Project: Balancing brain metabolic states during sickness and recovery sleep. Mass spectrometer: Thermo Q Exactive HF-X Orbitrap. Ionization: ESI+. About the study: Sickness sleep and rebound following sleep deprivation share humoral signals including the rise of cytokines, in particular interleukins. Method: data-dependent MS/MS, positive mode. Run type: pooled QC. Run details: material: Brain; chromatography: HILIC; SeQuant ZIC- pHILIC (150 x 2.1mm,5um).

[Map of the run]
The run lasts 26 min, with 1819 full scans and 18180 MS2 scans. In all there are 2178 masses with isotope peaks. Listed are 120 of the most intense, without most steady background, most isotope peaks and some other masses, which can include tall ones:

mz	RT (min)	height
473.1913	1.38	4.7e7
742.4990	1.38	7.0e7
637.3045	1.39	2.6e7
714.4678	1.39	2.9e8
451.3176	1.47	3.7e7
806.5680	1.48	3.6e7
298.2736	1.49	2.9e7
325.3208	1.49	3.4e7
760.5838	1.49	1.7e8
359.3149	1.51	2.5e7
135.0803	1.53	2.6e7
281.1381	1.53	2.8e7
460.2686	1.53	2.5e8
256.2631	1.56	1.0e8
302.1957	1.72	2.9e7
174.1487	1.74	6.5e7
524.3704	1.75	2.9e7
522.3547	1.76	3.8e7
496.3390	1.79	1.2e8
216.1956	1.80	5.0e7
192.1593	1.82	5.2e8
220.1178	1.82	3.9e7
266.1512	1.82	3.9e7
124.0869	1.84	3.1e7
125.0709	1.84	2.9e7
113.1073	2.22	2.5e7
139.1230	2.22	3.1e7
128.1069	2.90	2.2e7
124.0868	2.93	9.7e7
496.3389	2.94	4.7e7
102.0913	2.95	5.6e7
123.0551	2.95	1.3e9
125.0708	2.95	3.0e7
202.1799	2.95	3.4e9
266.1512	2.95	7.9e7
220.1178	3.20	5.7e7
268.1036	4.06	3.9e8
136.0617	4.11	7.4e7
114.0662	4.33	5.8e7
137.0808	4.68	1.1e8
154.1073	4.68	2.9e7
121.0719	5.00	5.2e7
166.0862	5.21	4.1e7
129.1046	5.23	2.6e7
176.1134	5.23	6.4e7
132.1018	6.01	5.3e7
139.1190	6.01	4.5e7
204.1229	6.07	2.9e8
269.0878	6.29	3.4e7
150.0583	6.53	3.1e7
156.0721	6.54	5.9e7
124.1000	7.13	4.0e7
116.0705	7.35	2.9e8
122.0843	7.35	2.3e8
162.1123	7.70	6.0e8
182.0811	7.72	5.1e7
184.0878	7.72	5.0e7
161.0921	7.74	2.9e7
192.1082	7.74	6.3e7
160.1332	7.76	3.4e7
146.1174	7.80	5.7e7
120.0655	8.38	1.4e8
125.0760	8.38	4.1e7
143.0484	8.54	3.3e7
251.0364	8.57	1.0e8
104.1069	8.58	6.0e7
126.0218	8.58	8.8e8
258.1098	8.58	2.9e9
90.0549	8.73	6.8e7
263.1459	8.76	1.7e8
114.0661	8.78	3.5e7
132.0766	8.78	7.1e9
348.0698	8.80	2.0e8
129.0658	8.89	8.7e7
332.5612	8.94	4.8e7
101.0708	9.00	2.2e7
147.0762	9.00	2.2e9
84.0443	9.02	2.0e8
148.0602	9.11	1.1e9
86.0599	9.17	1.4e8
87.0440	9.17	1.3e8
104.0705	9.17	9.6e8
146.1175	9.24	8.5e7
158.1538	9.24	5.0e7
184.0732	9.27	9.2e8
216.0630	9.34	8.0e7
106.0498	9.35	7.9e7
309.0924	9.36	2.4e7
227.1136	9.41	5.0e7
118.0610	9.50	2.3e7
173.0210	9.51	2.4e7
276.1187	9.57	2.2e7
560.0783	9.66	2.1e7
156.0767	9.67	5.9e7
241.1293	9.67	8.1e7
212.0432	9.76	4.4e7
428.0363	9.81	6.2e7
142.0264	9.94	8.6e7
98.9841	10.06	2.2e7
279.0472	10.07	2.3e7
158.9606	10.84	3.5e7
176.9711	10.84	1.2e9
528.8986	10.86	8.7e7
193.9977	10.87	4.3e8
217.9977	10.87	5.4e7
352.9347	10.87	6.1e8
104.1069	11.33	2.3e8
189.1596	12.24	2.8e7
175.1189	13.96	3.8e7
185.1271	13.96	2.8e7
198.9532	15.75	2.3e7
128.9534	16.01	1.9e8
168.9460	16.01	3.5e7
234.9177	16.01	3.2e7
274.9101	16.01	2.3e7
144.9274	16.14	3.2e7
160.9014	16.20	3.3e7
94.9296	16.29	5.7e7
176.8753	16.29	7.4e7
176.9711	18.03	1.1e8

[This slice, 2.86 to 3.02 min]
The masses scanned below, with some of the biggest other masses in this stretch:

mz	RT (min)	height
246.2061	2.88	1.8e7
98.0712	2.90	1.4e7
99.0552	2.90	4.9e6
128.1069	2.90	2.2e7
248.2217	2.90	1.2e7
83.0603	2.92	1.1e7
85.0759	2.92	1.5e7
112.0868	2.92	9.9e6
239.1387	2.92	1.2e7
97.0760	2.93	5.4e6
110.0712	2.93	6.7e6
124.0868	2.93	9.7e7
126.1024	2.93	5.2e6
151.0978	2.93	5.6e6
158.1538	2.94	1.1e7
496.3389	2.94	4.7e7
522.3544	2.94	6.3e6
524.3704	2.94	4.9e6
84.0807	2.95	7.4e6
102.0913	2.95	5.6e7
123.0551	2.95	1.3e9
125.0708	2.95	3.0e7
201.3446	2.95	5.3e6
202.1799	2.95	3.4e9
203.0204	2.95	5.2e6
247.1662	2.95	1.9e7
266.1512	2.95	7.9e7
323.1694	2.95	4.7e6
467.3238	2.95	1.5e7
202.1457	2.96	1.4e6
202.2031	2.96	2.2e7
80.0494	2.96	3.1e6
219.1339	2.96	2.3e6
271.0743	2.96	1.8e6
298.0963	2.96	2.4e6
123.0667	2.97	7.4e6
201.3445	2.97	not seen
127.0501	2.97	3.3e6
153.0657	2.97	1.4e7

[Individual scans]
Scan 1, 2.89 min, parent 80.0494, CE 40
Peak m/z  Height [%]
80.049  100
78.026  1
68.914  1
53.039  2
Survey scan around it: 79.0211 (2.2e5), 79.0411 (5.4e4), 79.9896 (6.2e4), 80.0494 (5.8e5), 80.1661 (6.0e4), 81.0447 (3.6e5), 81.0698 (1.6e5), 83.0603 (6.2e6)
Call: The ion is C5H6N+.

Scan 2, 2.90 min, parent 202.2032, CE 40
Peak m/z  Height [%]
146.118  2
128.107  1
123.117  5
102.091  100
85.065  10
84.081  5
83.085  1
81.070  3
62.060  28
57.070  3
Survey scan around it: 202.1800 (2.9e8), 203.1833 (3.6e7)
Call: Not annotated. The spectrum may be mixed.

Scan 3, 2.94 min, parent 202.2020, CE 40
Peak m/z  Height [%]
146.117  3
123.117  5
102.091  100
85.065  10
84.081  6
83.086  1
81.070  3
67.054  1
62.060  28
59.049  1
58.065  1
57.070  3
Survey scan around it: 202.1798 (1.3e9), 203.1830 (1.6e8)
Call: Unknown. The spectrum may be mixed.

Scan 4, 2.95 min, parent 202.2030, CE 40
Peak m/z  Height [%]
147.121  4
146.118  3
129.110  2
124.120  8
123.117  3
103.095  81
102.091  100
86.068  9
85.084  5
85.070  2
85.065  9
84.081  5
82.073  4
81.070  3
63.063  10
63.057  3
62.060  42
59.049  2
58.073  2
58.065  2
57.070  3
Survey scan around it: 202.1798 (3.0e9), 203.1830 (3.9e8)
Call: Unknown. The spectrum may be mixed.

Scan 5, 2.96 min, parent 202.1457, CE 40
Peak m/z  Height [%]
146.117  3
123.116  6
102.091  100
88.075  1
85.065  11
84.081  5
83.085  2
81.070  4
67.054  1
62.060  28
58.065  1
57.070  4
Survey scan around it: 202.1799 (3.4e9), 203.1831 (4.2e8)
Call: Fragments with one fitting formula: 123.116 C9H15+, 62.060 C2H8NO+. The spectrum may be mixed.

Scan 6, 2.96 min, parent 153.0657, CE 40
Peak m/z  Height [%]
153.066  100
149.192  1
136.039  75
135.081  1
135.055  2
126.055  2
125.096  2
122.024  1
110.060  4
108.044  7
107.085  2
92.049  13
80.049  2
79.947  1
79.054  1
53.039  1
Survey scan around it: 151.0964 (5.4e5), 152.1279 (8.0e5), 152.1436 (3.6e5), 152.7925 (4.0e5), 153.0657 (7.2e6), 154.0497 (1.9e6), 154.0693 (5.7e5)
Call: C7H9N2O2+; most likely C7H8N2O2 as [M+H]+. No structure assigned. Estimated probability 0.98. Class: Pyridines and derivatives.
Chance of each structure for C7H8N2O2 [M+H]+: N1-Methyl-4-pyridone-3-carboxamide, Cn1ccc(=O)c(C(N)=O)c1: 0.30; 5-methyl-4-oxo-3H-pyridine-3-carboxamide, CC1=CN=CC(C(N)=O)C1=O: 0.09; 3-Amino-4-hydroxybenzamide, NC(=O)c1ccc(O)c(N)c1: 0.04; 6-methyl-4-oxo-1H-pyridine-3-carboxamide, Cc1cc(=O)c(C(N)=O)c[nH]1: 0.03; 5-amino-2-hydroxybenzamide, NC(=O)c1cc(N)ccc1O: 0.03; not listed: 0.51
Annotated peaks: 92.049 C6H6N+ loss of CH3NO2; 108.044 C6H6NO+ loss of CH3NO; 110.060 C6H8NO+ loss of HNCO; 136.039 C7H6NO2+ loss of NH3; 153.066 precursor

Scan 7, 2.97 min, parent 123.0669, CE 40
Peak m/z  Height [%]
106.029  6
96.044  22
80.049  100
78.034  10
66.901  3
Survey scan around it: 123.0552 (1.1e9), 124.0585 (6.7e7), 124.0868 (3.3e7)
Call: Best ion formula, uncertain: C5H7N4+. The spectrum may be mixed.

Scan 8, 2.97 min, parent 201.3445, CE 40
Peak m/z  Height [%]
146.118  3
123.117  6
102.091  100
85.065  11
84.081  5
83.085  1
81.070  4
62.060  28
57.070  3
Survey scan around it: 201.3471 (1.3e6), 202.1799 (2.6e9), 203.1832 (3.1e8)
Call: Not annotated.

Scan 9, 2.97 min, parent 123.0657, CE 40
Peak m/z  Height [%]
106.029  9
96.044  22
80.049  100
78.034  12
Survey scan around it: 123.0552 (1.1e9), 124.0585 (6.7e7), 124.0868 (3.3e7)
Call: Best ion formula, uncertain: C5H7N4+. The spectrum may be mixed.

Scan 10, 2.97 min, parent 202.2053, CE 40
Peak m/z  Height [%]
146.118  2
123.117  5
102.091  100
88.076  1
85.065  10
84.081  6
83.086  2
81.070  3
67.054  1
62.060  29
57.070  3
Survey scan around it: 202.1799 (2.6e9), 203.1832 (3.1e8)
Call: No annotation. The spectrum may be mixed.

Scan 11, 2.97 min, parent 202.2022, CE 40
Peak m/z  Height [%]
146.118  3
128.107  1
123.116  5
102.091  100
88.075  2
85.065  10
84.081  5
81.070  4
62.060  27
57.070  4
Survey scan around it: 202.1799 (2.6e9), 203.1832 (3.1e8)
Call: No annotation. The spectrum may be mixed.

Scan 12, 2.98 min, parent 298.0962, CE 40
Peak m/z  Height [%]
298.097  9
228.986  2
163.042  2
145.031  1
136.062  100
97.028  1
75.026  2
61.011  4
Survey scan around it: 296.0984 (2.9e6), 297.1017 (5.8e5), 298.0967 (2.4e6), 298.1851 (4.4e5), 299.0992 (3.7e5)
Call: [M+H]+, C11H15N5O3S, CSCC1OC(n2cnc3c(N)ncnc32)C(O)C1O, 5'-methylthioadenosine [level 2] Isomers are not excluded. Class: Nucleosides, nucleotides, and analogues > 5-deoxyribonucleosides.
Annotated peaks: 61.011 C2H5S+; 75.026 C3H7S+; 97.028 C5H5O2+; 136.062 C5H6N5+ protonated adenine; 145.031 C6H9O2S+ loss of C5H7N5O; 163.042 C6H11O3S+ (piece *C1OC(CSC)C(O)C1O); 298.097 precursor

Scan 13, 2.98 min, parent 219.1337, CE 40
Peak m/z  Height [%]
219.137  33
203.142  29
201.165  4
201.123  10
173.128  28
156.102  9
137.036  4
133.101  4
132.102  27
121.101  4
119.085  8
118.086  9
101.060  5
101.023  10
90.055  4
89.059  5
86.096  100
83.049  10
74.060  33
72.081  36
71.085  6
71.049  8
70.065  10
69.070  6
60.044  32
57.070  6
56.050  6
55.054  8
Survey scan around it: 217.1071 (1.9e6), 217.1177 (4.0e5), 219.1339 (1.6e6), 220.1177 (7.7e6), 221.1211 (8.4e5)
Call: C9H19N2O4+; most likely C9H18N2O4 as [M+H]+. No structure assigned. Estimated probability 0.95. Class: Carboxylic acids and derivatives.
Annotated peaks: 55.054 C4H7+ loss of C5H12N2O4; 56.050 C3H6N+ loss of C6H13NO4; 57.070 C4H9+ loss of C5H10N2O4; 60.044 C2H6NO+ loss of C7H13NO3; 69.070 C5H9+ loss of C4H10N2O4; 70.065 C4H8N+ loss of C5H11NO4; 71.049 C4H7O+ loss of C5H12N2O3; 71.085 C5H11+ loss of C4H8N2O4; 72.081 C4H10N+ loss of C5H9NO4; 74.060 C3H8NO+ loss of C6H11NO3; 83.049 C5H7O+ loss of C4H12N2O3; 86.096 C5H12N+ loss of C4H7NO4; 89.059 C4H9O2+ loss of C5H10N2O2; 101.023 C4H5O3+ loss of C5H14N2O; 101.060 C5H9O2+ loss of C4H10N2O2; 118.086 C5H12NO2+ loss of C4H7NO2; 132.102 C6H14NO2+ loss of C3H5NO2; 156.102 C8H14NO2+ loss of CH5NO2; 173.128 C8H17N2O2+ loss of CH2O2; 201.123 C9H17N2O3+ loss of H2O

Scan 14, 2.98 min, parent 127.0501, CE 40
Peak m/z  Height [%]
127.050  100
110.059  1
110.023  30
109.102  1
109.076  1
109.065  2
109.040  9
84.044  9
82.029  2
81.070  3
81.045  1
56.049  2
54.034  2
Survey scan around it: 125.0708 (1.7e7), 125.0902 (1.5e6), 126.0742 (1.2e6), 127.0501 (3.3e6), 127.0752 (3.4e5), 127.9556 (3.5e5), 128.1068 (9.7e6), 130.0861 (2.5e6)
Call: Thymine, C5H6N2O2, [M+H]+, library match (level 2). SMILES Cc1c[nH]c(=O)[nH]c1=O. Class: Organoheterocyclic compounds > Diazines.
Annotated peaks: 54.034 C3H4N+ loss of C2H3NO2; 56.049 C3H6N+ loss of C2HNO2; 81.045 C4H5N2+ loss of CH2O2; 82.029 C4H4NO+ loss of CH3NO; 84.044 C4H6NO+ loss of HNCO; 109.040 C5H5N2O+ loss of H2O; 110.023 C5H4NO2+ loss of NH3; 127.050 precursor

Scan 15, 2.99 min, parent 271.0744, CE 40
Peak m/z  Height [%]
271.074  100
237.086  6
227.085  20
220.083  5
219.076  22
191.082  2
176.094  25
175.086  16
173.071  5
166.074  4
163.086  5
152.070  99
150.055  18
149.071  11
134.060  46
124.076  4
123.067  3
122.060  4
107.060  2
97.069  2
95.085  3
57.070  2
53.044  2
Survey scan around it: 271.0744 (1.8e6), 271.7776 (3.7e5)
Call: [M+H]+ of C11H14N2O4S; best candidate, uncertain: Cc1ncc(CO)c(C2NC(C(=O)O)CS2)c1O. Estimated probability 0.56. Class: Carboxylic acids and derivatives.
Chance of each structure for C11H14N2O4S [M+H]+: Cc1ncc(CO)c(C2NC(C(=O)O)CS2)c1O: 0.56; Cc1ncc(CO)c(C=NC(CS)C(=O)O)c1O (in silico): 0.07; not listed: 0.37
Annotated peaks: 122.060 C7H8NO+ loss of C4H7NO3S; 124.076 C7H10NO+ loss of C4H5NO3S; 134.060 C8H8NO+ loss of C3H7NO3S; 149.071 C8H9N2O+ loss of C3H6O3S; 150.055 C8H8NO2+ loss of C3H7NO2S; 152.070 C8H10NO2+ loss of C3H5NO2S; 163.086 C9H11N2O+ loss of C2H4O3S; 173.071 C10H9N2O+; 175.086 C10H11N2O+ loss of CH4O3S; 176.094 C10H12N2O+•; 219.076 C11H11N2O3+; 227.085 C10H15N2O2S+ loss of CO2; 237.086 C11H13N2O4+ loss of H2S; 271.074 precursor

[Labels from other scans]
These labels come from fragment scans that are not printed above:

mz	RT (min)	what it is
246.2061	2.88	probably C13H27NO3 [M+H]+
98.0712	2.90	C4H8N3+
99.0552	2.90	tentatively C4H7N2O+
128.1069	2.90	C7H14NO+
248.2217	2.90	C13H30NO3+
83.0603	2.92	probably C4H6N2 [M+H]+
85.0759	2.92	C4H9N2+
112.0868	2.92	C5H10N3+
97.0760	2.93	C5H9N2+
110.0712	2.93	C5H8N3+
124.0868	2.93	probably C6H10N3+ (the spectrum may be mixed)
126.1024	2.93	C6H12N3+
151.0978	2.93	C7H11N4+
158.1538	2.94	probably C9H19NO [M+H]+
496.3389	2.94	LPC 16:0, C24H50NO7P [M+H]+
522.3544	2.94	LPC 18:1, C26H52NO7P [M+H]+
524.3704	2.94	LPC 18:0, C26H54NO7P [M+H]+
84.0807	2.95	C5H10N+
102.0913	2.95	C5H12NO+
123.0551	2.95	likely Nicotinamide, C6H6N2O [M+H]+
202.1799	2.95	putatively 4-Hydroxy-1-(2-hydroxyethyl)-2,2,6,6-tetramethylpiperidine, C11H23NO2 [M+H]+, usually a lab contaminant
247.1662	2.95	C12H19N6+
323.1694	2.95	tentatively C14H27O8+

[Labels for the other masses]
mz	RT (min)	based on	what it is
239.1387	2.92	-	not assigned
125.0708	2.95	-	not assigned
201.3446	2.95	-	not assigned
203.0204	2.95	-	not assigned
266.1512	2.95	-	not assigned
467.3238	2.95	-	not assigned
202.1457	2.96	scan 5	not assigned
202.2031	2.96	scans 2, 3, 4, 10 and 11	not assigned
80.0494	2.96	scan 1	probably C5H6N+
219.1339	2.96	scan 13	probably C9H18N2O4 [M+H]+
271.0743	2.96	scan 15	tentatively Cc1ncc(CO)c(C2NC(C(=O)O)CS2)c1O, C11H14N2O4S [M+H]+
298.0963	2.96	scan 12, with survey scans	probably an isotope peak of 296.0985, and not the ion that its scan alone suggests
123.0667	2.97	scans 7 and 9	tentatively C5H7N4+ (the spectrum may be mixed)
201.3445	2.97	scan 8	not assigned
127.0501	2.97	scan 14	putatively Thymine, C5H6N2O2 [M+H]+
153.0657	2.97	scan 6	probably C7H8N2O2 [M+H]+